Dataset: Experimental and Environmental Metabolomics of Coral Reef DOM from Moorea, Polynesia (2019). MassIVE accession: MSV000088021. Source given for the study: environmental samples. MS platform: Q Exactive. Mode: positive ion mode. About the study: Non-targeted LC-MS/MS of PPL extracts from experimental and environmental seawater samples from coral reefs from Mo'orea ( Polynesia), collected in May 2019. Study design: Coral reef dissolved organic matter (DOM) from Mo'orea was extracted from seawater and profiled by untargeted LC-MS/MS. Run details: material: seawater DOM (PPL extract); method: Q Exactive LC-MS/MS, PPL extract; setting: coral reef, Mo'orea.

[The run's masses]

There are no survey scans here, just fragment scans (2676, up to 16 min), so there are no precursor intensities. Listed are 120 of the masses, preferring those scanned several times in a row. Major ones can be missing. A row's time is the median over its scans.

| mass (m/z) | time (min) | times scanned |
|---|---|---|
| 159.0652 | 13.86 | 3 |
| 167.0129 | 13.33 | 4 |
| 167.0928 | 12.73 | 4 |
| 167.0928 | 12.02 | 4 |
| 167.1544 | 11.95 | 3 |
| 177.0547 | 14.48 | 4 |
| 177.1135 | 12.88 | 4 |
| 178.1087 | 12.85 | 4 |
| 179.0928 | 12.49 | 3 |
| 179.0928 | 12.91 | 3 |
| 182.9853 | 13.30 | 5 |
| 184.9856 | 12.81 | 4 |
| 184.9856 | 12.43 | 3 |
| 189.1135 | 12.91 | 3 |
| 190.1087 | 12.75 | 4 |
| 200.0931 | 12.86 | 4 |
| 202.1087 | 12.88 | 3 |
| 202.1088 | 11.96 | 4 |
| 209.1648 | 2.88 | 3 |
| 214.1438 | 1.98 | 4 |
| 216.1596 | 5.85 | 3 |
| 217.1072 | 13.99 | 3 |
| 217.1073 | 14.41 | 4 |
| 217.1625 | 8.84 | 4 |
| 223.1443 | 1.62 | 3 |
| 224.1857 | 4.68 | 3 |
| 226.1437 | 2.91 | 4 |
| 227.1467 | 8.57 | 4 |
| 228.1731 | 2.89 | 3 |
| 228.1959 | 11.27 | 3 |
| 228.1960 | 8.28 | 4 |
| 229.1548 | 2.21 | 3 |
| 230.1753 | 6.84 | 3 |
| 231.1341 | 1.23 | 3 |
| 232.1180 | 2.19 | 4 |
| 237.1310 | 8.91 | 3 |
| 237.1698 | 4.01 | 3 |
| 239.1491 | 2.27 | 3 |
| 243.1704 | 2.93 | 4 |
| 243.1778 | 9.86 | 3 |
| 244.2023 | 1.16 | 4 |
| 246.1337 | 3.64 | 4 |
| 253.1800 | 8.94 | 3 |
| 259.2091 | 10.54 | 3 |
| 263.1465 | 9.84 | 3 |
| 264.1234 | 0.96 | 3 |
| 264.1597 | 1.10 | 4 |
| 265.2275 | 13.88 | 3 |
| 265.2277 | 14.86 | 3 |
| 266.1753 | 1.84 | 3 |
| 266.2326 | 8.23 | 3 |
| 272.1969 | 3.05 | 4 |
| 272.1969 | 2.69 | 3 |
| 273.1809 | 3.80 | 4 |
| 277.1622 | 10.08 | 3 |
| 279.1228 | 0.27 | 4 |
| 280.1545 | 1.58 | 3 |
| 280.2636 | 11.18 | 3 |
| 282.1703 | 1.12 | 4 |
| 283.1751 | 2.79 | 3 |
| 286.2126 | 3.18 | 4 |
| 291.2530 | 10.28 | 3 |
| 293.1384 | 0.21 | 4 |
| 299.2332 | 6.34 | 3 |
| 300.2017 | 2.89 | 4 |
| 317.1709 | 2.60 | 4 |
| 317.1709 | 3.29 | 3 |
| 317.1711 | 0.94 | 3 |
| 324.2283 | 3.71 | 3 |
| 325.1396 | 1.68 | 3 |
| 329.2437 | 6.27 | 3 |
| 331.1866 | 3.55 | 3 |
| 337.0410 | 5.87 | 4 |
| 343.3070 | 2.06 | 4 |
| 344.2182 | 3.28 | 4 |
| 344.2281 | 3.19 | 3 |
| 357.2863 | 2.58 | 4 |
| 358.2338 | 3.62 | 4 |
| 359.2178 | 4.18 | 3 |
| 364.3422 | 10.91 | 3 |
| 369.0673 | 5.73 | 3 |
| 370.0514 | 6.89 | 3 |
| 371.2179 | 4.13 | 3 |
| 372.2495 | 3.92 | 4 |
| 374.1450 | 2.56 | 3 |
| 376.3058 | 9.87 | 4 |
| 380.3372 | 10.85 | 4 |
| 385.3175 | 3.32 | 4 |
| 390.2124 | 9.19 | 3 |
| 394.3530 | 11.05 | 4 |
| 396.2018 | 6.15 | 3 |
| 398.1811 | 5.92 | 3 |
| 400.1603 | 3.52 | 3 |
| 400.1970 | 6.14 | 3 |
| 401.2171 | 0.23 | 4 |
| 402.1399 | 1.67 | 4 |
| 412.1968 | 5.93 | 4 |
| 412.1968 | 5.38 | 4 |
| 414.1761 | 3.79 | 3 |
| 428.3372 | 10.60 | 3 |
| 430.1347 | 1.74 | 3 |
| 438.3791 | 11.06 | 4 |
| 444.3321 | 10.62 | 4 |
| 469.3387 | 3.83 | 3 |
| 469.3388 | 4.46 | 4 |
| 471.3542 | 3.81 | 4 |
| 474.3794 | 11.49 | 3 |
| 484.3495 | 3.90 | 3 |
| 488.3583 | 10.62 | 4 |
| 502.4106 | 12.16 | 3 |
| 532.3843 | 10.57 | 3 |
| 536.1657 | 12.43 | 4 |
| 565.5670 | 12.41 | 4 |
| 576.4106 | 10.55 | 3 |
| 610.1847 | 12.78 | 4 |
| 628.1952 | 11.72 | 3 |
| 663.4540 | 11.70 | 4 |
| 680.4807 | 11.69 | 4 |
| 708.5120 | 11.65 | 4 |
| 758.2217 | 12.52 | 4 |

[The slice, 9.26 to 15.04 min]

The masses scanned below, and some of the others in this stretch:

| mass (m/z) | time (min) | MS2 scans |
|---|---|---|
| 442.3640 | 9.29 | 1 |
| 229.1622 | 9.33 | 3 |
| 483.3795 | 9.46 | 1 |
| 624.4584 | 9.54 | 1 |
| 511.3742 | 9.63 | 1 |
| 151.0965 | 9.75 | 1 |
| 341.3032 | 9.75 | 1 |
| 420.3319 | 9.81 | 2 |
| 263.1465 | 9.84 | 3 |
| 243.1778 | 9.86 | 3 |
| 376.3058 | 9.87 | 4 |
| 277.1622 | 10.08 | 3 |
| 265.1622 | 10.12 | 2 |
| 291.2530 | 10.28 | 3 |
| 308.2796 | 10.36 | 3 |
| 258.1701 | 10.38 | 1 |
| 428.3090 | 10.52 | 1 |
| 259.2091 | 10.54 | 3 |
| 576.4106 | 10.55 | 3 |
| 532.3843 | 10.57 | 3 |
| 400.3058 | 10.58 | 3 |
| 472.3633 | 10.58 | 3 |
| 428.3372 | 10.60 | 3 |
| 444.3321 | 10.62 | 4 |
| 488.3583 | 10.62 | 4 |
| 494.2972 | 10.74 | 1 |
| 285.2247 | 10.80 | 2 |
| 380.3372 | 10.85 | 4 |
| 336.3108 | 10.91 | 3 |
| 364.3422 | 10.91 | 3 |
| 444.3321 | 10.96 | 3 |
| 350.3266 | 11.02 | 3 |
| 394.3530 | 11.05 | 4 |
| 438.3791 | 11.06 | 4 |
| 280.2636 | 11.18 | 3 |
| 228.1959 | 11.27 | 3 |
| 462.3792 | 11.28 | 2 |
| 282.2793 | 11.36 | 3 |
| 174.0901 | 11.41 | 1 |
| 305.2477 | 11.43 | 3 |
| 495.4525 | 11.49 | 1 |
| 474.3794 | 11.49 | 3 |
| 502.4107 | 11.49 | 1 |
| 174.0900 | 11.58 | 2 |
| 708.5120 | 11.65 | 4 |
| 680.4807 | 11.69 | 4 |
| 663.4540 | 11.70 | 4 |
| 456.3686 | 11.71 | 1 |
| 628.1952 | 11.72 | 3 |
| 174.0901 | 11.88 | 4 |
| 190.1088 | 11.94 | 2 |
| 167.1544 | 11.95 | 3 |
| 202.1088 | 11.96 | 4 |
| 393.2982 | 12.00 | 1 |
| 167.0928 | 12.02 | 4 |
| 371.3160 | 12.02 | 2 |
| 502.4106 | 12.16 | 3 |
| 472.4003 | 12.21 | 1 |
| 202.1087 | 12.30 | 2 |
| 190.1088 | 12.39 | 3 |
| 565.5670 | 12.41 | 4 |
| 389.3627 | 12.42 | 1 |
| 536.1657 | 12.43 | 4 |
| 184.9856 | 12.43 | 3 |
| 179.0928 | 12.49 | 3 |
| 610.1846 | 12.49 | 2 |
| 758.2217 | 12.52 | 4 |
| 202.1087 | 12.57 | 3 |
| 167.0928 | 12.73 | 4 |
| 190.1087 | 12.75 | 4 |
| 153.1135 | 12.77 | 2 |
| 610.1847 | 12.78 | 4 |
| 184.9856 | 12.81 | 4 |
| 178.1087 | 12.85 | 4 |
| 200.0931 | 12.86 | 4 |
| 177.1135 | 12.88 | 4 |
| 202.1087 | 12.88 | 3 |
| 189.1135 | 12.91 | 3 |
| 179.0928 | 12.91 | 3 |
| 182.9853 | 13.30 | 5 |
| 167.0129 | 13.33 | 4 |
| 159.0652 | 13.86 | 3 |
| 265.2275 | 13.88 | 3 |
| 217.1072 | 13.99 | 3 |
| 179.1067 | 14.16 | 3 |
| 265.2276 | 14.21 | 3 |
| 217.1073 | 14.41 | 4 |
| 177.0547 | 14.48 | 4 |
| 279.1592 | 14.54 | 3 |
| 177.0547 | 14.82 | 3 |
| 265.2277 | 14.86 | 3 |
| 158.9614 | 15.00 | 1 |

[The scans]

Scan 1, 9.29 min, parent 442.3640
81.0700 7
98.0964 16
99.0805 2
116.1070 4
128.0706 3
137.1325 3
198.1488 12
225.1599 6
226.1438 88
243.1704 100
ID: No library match. Candidate ion formulas, none certain: C24H48N3O4+ 0.88. The first would be C24H47N3O4 as [M+H]+. Under C24H48N3O4+: assigned product ions: 243.1704 C12H23N2O3+, 226.1438 C12H20NO3+, 225.1599 C12H21N2O2+, 198.1488 C11H20NO2+, 98.0964 C6H12N+, 81.0700 C6H9+.

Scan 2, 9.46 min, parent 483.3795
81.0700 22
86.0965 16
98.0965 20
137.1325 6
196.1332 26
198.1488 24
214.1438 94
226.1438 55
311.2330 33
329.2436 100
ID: Ion formula probably C27H51N2O5+. Estimated probability 0.80.
Peaks:
  81.0700 C6H9+
  86.0965 C5H12N+
  98.0965 C6H12N+
  137.1325 C10H17+
  196.1332 C11H18NO2+
  198.1488 C11H20NO2+
  214.1438 C11H20NO3+
  226.1438 C12H20NO3+
  311.2330 C17H31N2O3+
  329.2436 C17H33N2O4+

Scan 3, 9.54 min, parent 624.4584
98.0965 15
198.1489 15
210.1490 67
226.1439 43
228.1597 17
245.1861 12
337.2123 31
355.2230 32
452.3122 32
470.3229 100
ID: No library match. Candidate ion formulas, none certain: C34H62N3O7+ 0.67. Under C34H62N3O7+: fragment formulas: 470.3229 C24H44N3O6+, 452.3122 C24H42N3O5+, 355.2230 C18H31N2O5+, 337.2123 C18H29N2O4+, 245.1861 C12H25N2O3+, 228.1597 C12H22NO3+, 226.1439 C12H20NO3+, 210.1490 C12H20NO2+, 198.1489 C11H20NO2+, 98.0965 C6H12N+.

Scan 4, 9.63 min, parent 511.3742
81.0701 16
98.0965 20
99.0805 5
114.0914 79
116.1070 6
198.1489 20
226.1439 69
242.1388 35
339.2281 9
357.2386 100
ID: Likely formula C28H50N2O6 ([M+H]+, ion C28H51N2O6+). Estimated probability 0.86. Likely class: Fatty Acyls.
Peaks:
  81.0701 C6H9+
  98.0965 C6H12N+
  99.0805 C6H11O+
  114.0914 C6H12NO+
  116.1070 C6H14NO+
  198.1489 C11H20NO2+
  226.1439 C12H20NO3+
  242.1388 C12H20NO4+
  339.2281 C18H31N2O4+
  357.2386 C18H33N2O5+

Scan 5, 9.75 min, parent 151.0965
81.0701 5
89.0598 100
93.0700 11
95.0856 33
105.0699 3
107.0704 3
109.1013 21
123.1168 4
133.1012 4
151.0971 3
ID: Tentatively Triethylene glycol, OCCOCCOCCO or a related isomer (C6H14O4, [M+H]+). Estimated probability 0.52. Likely class: Organooxygen compounds.
Structure candidates for C6H14O4 [M+H]+, most likely first:
  Triethylene glycol, OCCOCCOCCO: 45%
  other: 55%
Peaks:
  89.0598 C4H9O2+
  151.0971 precursor

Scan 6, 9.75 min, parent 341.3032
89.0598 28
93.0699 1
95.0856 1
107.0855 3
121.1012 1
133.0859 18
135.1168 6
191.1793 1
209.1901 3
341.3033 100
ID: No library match. No formula scored well. Small ions: 135.1168 C10H15+, 133.0859 C6H13O3+, 121.1012 C9H13+, 107.0855 C8H11+, 89.0598 C4H9O2+.

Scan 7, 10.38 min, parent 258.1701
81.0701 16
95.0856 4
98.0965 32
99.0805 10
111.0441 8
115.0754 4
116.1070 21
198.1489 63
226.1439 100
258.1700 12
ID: Likely formula C13H23NO4 ([M+H]+, ion C13H24NO4+). Estimated probability 0.87. Likely class: Fatty Acyls.
Peaks:
  81.0701 C6H9+
  95.0856 C7H11+
  98.0965 C6H12N+
  99.0805 C6H11O+
  111.0441 C6H7O2+
  115.0754 C6H11O2+
  116.1070 C6H14NO+
  198.1489 C11H20NO2+
  226.1439 C12H20NO3+
  258.1700 precursor

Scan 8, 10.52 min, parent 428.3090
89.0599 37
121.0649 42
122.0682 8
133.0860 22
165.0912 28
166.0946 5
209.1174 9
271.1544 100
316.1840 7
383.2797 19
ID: [M+H]+ of C24H42O6; best candidate, uncertain: CC(C)(C)CC(C)(C)c1ccc(OCCOCCOCCOCCOCCO)cc1. Estimated probability 0.65. Likely class: Benzene and substituted derivatives. What was isolated is the M+1 isotope of that ion.

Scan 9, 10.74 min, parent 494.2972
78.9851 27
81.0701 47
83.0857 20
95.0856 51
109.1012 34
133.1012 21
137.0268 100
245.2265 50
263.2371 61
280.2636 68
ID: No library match. Candidate ion formulas, none certain: C24H48NO5S2+ 0.20. Small ions: 133.1012 C10H13+, 109.1012 C8H13+, 95.0856 C7H11+, 83.0857 C6H11+, 81.0701 C6H9+.

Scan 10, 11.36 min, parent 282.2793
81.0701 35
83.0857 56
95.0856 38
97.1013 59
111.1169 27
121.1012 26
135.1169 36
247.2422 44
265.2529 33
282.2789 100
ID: A weak lead: FA 18:1 amide, C18H35NO, [M+H]+. Estimated probability 0.64.
Peaks:
  81.0701 C6H9+
  83.0857 C6H11+
  95.0856 C7H11+
  97.1013 C7H13+
  111.1169 C8H15+
  121.1012 C9H13+
  135.1169 C10H15+
  247.2422 C18H31+
  265.2529 C18H33O+
  282.2789 precursor

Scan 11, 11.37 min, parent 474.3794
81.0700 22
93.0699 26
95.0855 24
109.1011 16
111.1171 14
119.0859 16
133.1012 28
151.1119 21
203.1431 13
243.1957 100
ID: Ion formula probably C26H52NO6+. A better scan would help confirm this. Estimated probability 0.74.
Peaks:
  81.0700 C6H9+
  93.0699 C7H9+
  95.0855 C7H11+
  109.1011 C8H13+
  111.1171 C8H15+
  119.0859 C9H11+
  133.1012 C10H13+
  151.1119 C10H15O+
  203.1431 C14H19O+
  243.1957 C14H27O3+

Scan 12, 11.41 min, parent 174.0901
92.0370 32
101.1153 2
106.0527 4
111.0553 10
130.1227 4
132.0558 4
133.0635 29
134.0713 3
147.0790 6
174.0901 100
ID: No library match. No formula scored well. Losses from the precursor: HCN to 147.0790. Small ions: 134.0713 C7H8N3+, 132.0558 C7H6N3+.

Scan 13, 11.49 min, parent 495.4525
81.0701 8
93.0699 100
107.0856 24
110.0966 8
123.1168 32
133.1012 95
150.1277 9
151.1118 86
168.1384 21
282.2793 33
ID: Ion formula probably C30H59N2O3+. This ion alone may not settle the call. Estimated probability 0.83.
Peaks:
  81.0701 C6H9+
  93.0699 C7H9+
  107.0856 C8H11+
  110.0966 C7H12N+
  123.1168 C9H15+
  133.1012 C10H13+
  150.1277 C10H16N+
  151.1118 C10H15O+
  168.1384 C10H18NO+
  282.2793 C18H36NO+

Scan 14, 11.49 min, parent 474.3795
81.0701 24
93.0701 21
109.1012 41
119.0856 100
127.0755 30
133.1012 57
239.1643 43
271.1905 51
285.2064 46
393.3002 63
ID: Likely formula C26H48O6 ([M+NH4]+, ion C26H52NO6+). A better scan would help confirm this. Estimated probability 0.75.
Peaks:
  81.0701 C6H9+
  93.0701 C7H9+
  109.1012 C8H13+
  119.0856 C9H11+
  127.0755 C7H11O2+
  133.1012 C10H13+
  239.1643 C14H23O3+
  271.1905 C15H27O4+
  285.2064 C16H29O4+
  393.3002 C24H41O4+

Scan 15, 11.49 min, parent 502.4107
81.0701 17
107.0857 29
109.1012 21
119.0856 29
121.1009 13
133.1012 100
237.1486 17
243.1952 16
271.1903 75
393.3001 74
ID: Likely formula C28H52O6 ([M+NH4]+, ion C28H56NO6+). Estimated probability 0.72.
Peaks:
  81.0701 C6H9+
  107.0857 C8H11+
  109.1012 C8H13+
  119.0856 C9H11+
  121.1009 C9H13+
  133.1012 C10H13+
  237.1486 C14H21O3+
  243.1952 C14H27O3+
  271.1903 C15H27O4+

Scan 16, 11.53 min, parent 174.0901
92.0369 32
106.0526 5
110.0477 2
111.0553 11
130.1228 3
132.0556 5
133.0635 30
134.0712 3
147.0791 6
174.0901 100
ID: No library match. No formula scored well. Losses from the precursor: HCN to 147.0791. Small ions: 134.0712 C7H8N3+, 132.0556 C7H6N3+.

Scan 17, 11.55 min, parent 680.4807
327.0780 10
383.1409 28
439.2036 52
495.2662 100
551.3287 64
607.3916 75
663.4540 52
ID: Likely Tris(2,4-di-tert-butylphenyl)phosphate, CC(C)(C)c1ccc(OP(=O)(Oc2ccc(C(C)(C)C)cc2C(C)(C)C)Oc2ccc(C(C)(C)C)cc2C(C)(C)C)c(C(C)(C)C)c1 (C42H63O4P, [M+NH4]+). Estimated probability 0.71. Likely class: Organic phosphoric acids and derivatives.
Structure candidates for C42H63O4P [M+NH4]+, most likely first:
  Tris(2,4-di-tert-butylphenyl)phosphate, CC(C)(C)c1ccc(OP(=O)(Oc2ccc(C(C)(C)C)cc2C(C)(C)C)Oc2ccc(C(C)(C)C)cc2C(C)(C)C)c(C(C)(C)C)c1: 71%
  tris(3,5-ditert-butylphenyl) phosphate, CC(C)(C)c1cc(OP(=O)(Oc2cc(C(C)(C)C)cc(C(C)(C)C)c2)Oc2cc(C(C)(C)C)cc(C(C)(C)C)c2)cc(C(C)(C)C)c1: 4%
  other: 25%
Peaks:
  327.0780 C18H16O4P+
  383.1409 C22H24O4P+
  439.2036 C26H32O4P+
  495.2662 C30H40O4P+
  551.3287 C34H48O4P+
  607.3916 C38H56O4P+
  663.4540 C42H64O4P+

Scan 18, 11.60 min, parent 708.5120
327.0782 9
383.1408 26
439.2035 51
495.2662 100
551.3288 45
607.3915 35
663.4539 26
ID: Reads as siloxane background ion. A better scan would help confirm this. Estimated probability 0.93.

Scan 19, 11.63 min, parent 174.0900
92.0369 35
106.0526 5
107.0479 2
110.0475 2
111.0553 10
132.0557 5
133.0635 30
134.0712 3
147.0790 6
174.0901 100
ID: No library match. No formula scored well. Losses from the precursor: HCN to 147.0790. Small ions: 134.0712 C7H8N3+, 132.0557 C7H6N3+.

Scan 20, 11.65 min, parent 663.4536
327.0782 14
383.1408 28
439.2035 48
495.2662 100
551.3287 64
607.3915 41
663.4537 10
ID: Appears at about the same time as scan 17, and the two masses fit one molecule, C42H63O4P, as [M+NH4]+ there and [M+H]+ here. C42H63O4P, seen as [M+H]+. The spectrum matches Tris(2,4-di-tert-butylphenyl)phosphate, CC(C)(C)c1ccc(OP(=O)(Oc2ccc(C(C)(C)C)cc2C(C)(C)C)Oc2ccc(C(C)(C)C)cc2C(C)(C)C)c(C(C)(C)C)c1 (MSI level 2). Regioisomers cannot be ruled out by MS2. Belongs to Organic phosphoric acids and derivatives.
Peaks:
  383.1408 C22H24O4P+
  439.2035 C26H32O4P+
  495.2662 C30H40O4P+
  551.3287 C34H48O4P+
  607.3915 C38H56O4P+
  663.4537 precursor

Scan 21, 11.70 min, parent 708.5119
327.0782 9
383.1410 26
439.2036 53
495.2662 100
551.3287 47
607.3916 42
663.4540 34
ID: Reads as siloxane background ion. A better scan would help confirm this. Estimated probability 0.93.

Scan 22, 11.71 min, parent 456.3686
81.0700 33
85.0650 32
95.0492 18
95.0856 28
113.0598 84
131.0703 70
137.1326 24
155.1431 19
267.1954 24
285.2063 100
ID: Ion formula probably C26H50NO5+. Estimated probability 0.80.
Peaks:
  81.0700 C6H9+
  85.0650 C5H9O+
  95.0492 C6H7O+
  95.0856 C7H11+
  113.0598 C6H9O2+
  131.0703 C6H11O3+
  137.1326 C10H17+
  155.1431 C10H19O+
  267.1954 C16H27O3+
  285.2063 C16H29O4+

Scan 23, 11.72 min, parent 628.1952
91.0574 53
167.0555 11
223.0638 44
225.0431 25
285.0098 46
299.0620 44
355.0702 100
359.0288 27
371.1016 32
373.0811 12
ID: Reads as siloxane background ion. Estimated probability 0.95.

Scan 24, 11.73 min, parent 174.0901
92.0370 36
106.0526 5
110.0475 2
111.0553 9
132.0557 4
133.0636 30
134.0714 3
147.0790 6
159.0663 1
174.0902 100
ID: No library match. No formula scored well. Losses from the precursor: HCN to 147.0790. Small ions: 134.0714 C7H8N3+, 132.0557 C7H6N3+.

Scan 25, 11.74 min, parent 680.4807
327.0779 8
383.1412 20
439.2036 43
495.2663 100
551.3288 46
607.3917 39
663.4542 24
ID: Likely Tris(2,4-di-tert-butylphenyl)phosphate, CC(C)(C)c1ccc(OP(=O)(Oc2ccc(C(C)(C)C)cc2C(C)(C)C)Oc2ccc(C(C)(C)C)cc2C(C)(C)C)c(C(C)(C)C)c1 (C42H63O4P, [M+NH4]+). Estimated probability 0.84. Likely class: Organic phosphoric acids and derivatives.
Structure candidates for C42H63O4P [M+NH4]+, most likely first:
  Tris(2,4-di-tert-butylphenyl)phosphate, CC(C)(C)c1ccc(OP(=O)(Oc2ccc(C(C)(C)C)cc2C(C)(C)C)Oc2ccc(C(C)(C)C)cc2C(C)(C)C)c(C(C)(C)C)c1: 84%
  other: 16%
Peaks:
  327.0779 C18H16O4P+
  383.1412 C22H24O4P+
  439.2036 C26H32O4P+
  495.2663 C30H40O4P+
  551.3288 C34H48O4P+
  607.3917 C38H56O4P+
  663.4542 C42H64O4P+

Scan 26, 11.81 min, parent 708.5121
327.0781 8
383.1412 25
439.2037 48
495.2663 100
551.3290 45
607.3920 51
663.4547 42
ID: Reads as siloxane background ion. A better scan would help confirm this. Estimated probability 0.93.

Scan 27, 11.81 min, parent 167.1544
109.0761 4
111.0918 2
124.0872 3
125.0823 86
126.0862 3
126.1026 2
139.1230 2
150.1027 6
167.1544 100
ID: Ion formula probably C10H19N2+. This spectrum alone may not be enough to confirm it.

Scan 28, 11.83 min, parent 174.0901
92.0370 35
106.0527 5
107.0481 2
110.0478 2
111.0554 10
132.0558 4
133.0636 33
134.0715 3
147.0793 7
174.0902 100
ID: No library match. No formula scored well. Losses from the precursor: HCN to 147.0793. Small ions: 134.0715 C7H8N3+, 132.0558 C7H6N3+.

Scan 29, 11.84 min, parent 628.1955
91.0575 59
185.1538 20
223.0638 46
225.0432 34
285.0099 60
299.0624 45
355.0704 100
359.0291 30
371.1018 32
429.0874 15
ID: Reads as siloxane background ion. Estimated probability 0.95.

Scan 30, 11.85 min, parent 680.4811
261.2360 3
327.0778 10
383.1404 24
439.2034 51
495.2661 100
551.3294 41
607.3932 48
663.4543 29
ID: Likely Tris(2,4-di-tert-butylphenyl)phosphate, CC(C)(C)c1ccc(OP(=O)(Oc2ccc(C(C)(C)C)cc2C(C)(C)C)Oc2ccc(C(C)(C)C)cc2C(C)(C)C)c(C(C)(C)C)c1 (C42H63O4P, [M+NH4]+). Estimated probability 0.84. Likely class: Organic phosphoric acids and derivatives.
Structure candidates for C42H63O4P [M+NH4]+, most likely first:
  Tris(2,4-di-tert-butylphenyl)phosphate, CC(C)(C)c1ccc(OP(=O)(Oc2ccc(C(C)(C)C)cc2C(C)(C)C)Oc2ccc(C(C)(C)C)cc2C(C)(C)C)c(C(C)(C)C)c1: 84%
  other: 16%
Peaks:
  327.0778 C18H16O4P+
  383.1404 C22H24O4P+
  439.2034 C26H32O4P+
  495.2661 C30H40O4P+
  551.3294 C34H48O4P+
  607.3932 C38H56O4P+
  663.4543 C42H64O4P+

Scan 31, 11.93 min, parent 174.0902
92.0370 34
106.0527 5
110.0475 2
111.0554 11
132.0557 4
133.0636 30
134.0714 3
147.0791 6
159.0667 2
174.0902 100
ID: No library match. No formula scored well. Losses from the precursor: HCN to 147.0791. Small ions: 134.0714 C7H8N3+, 132.0557 C7H6N3+.

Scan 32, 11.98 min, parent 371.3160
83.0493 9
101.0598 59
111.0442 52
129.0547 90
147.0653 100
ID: Level 3: C22H42O4 | [M+H]+ | Di(2-ethylhexyl) adipate or isomer | CCCCC(CC)COC(=O)CCCCC(=O)OCC(CC)CCCC. Compound class: Fatty Acyls.
Peaks:
  101.0598 C5H9O2+
  111.0442 C6H7O2+
  129.0547 C6H9O3+
  147.0653 C6H11O4+

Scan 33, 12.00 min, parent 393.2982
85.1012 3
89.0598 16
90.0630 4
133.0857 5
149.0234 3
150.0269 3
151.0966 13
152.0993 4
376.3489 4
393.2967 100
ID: Comes out with scan 32, and together they fit one molecule, C22H42O4, as [M+H]+ there and [M+Na]+ here. So this ion is probably C22H42NaO4+.
Peaks:
  85.1012 C6H13+
  151.0966 C6H15O4+
  393.2967 precursor

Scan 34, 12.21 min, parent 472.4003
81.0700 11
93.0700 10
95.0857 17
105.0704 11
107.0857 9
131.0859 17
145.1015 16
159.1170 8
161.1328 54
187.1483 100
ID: Likely formula C27H50O5 ([M+NH4]+, ion C27H54NO5+). A better scan would help confirm this. Estimated probability 0.88.
Peaks:
  81.0700 C6H9+
  93.0700 C7H9+
  95.0857 C7H11+
  105.0704 C8H9+
  107.0857 C8H11+
  131.0859 C10H11+
  145.1015 C11H13+
  159.1170 C12H15+
  161.1328 C12H17+
  187.1483 C14H19+

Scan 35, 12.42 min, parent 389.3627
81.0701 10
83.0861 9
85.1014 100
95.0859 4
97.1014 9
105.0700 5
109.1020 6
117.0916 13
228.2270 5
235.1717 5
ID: Likely formula C23H48O4 ([M+H]+, ion C23H49O4+). Estimated probability 0.88.
Structure candidates for C23H48O4 [M+H]+, most likely first:
  CCCCCCCCCCCCCCOCC(C)OCC(C)OCC(C)O: 6%
  2-[2-(2-heptadecoxyethoxy)ethoxy]ethanol, CCCCCCCCCCCCCCCCCOCCOCCOCCO: 4%
  other: 90%
Peaks:
  81.0701 C6H9+
  83.0861 C6H11+
  85.1014 C6H13+
  95.0859 C7H11+
  97.1014 C7H13+
  105.0700 C8H9+
  109.1020 C8H13+
  117.0916 C6H13O2+

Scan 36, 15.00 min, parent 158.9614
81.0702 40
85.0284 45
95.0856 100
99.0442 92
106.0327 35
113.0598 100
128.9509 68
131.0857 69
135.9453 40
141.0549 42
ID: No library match. No formula scored well. Losses from the precursor: CH2O to 128.9509.

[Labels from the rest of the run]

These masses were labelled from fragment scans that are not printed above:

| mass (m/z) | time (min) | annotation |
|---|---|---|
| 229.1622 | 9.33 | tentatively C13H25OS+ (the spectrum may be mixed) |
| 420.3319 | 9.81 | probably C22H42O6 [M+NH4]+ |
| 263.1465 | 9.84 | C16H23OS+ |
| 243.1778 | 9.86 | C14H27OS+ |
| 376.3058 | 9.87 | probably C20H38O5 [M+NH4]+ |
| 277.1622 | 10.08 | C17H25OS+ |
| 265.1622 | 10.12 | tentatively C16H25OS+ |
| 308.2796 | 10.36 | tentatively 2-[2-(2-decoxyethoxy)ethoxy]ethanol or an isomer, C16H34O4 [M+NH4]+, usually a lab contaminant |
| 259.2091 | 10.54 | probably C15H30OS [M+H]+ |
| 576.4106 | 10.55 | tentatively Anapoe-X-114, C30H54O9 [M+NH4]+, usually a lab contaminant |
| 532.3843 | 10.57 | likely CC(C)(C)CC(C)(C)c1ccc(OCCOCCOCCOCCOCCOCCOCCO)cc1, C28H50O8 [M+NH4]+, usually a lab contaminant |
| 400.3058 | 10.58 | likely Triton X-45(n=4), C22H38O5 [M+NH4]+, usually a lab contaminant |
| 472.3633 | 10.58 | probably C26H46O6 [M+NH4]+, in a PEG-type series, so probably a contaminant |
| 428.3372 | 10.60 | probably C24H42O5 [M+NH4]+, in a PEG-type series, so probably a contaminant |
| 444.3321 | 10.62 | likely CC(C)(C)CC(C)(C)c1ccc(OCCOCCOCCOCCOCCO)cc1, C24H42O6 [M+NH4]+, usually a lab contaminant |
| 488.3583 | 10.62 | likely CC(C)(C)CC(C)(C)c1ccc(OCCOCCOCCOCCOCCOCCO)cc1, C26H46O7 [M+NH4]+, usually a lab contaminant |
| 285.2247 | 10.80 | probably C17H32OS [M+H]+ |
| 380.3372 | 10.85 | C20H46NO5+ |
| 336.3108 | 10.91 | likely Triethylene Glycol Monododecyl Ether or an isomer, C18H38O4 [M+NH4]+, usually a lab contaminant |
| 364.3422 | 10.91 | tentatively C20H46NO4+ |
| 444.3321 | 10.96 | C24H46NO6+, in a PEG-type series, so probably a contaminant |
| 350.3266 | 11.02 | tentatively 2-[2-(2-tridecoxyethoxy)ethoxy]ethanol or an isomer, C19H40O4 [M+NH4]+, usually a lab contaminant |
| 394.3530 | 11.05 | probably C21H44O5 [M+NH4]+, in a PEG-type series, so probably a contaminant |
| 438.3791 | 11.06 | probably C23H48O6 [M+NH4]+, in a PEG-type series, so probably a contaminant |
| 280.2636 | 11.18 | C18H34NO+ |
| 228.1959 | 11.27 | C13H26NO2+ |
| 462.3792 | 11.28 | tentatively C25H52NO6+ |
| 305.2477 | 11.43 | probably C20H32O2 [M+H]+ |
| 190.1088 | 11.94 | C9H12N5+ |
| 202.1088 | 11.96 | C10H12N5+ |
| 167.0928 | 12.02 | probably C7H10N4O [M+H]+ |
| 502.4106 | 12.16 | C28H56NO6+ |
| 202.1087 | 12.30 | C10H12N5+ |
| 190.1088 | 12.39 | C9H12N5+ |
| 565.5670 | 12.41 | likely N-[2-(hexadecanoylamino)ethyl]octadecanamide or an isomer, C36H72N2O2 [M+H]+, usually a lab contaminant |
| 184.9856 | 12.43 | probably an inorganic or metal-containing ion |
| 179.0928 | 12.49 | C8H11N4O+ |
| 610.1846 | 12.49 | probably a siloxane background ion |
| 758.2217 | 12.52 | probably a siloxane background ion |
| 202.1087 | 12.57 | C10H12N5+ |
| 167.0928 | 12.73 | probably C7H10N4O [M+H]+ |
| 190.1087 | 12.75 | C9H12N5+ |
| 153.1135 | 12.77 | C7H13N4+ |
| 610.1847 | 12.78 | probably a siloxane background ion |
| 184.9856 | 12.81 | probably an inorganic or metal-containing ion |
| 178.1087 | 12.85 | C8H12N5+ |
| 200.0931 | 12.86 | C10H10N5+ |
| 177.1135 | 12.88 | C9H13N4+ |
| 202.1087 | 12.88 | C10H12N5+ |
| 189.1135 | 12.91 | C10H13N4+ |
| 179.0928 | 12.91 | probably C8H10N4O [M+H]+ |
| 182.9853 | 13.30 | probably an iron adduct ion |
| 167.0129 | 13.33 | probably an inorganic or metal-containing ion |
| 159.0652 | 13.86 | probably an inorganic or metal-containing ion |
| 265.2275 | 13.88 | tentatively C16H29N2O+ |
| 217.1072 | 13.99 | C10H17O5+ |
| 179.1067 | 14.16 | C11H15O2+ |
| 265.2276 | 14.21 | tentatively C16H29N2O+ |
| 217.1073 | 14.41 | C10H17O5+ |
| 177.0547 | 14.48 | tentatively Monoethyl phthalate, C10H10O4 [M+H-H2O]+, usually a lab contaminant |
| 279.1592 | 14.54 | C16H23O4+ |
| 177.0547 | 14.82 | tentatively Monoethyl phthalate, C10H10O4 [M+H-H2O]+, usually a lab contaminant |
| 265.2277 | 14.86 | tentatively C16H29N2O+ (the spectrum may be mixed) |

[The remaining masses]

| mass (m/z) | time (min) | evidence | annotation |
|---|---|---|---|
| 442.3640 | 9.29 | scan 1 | unlabelled |
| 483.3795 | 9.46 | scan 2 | tentatively C27H51N2O5+ |
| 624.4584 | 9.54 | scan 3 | unlabelled |
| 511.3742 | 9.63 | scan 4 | probably C28H50N2O6 [M+H]+ |
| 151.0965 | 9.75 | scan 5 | tentatively Triethylene glycol or an isomer, C6H14O4 [M+H]+, usually a lab contaminant |
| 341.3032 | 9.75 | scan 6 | unlabelled |
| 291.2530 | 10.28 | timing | probably [M+H]+ of the molecule that gives 308.2796 (tentatively 2-[2-(2-decoxyethoxy)ethoxy]ethanol or an isomer), usually a lab contaminant |
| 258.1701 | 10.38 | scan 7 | probably C13H23NO4 [M+H]+ |
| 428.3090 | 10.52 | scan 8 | perhaps an isotope peak of C24H43O6+ |
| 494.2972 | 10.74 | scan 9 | unlabelled |
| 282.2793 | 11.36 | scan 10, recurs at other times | tentatively FA 18:1 amide, C18H35NO [M+H]+, usually a lab contaminant (perhaps background, or a peak's tail) |
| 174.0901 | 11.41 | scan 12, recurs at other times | unlabelled (perhaps background, or a peak's tail) |
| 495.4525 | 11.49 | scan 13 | tentatively C30H59N2O3+ |
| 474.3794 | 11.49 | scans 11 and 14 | probably C26H48O6 [M+NH4]+ |
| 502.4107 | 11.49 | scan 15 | probably C28H52O6 [M+NH4]+ |
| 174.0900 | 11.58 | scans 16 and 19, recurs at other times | unlabelled (perhaps background, or a peak's tail) |
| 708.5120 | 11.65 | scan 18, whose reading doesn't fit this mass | unlabelled |
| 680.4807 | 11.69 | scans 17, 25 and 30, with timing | probably [M+NH4]+ of the molecule that gives 663.4540 (putatively Tris(2,4-di-tert-butylphenyl)phosphate), usually a lab contaminant |
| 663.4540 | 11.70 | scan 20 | putatively Tris(2,4-di-tert-butylphenyl)phosphate, C42H63O4P [M+H]+, usually a lab contaminant |
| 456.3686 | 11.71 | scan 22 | tentatively C26H50NO5+ |
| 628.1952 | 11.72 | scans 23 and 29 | probably a siloxane background ion |
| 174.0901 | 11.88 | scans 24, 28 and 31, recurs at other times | unlabelled (perhaps background, or a peak's tail) |
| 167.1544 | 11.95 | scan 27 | tentatively C10H19N2+ |
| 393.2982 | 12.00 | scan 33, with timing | probably [M+Na]+ of the molecule that gives 371.3160 (tentatively Di(2-ethylhexyl) adipate or an isomer), usually a lab contaminant |
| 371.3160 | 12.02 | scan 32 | tentatively Di(2-ethylhexyl) adipate or an isomer, C22H42O4 [M+H]+, usually a lab contaminant |
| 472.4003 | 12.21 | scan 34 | probably C27H50O5 [M+NH4]+ |
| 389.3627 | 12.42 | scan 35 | probably C23H48O4 [M+H]+ |
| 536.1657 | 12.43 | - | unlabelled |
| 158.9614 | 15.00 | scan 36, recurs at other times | unlabelled (perhaps background, or a peak's tail) |

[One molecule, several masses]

- At 10.36 min, 2 masses probably come from one molecule, tentatively 2-[2-(2-decoxyethoxy)ethoxy]ethanol or an isomer (C16H34O4), usually a lab contaminant: 308.2796 [M+NH4]+ and 291.2530 [M+H]+.
- At 11.70 min, 2 masses probably come from one molecule, putatively Tris(2,4-di-tert-butylphenyl)phosphate (C42H63O4P), usually a lab contaminant: 663.4540 [M+H]+ and 680.4807 [M+NH4]+.
- At 12.02 min, 2 masses probably come from one molecule, tentatively Di(2-ethylhexyl) adipate or an isomer (C22H42O4), usually a lab contaminant: 371.3160 [M+H]+ and 393.2982 [M+Na]+.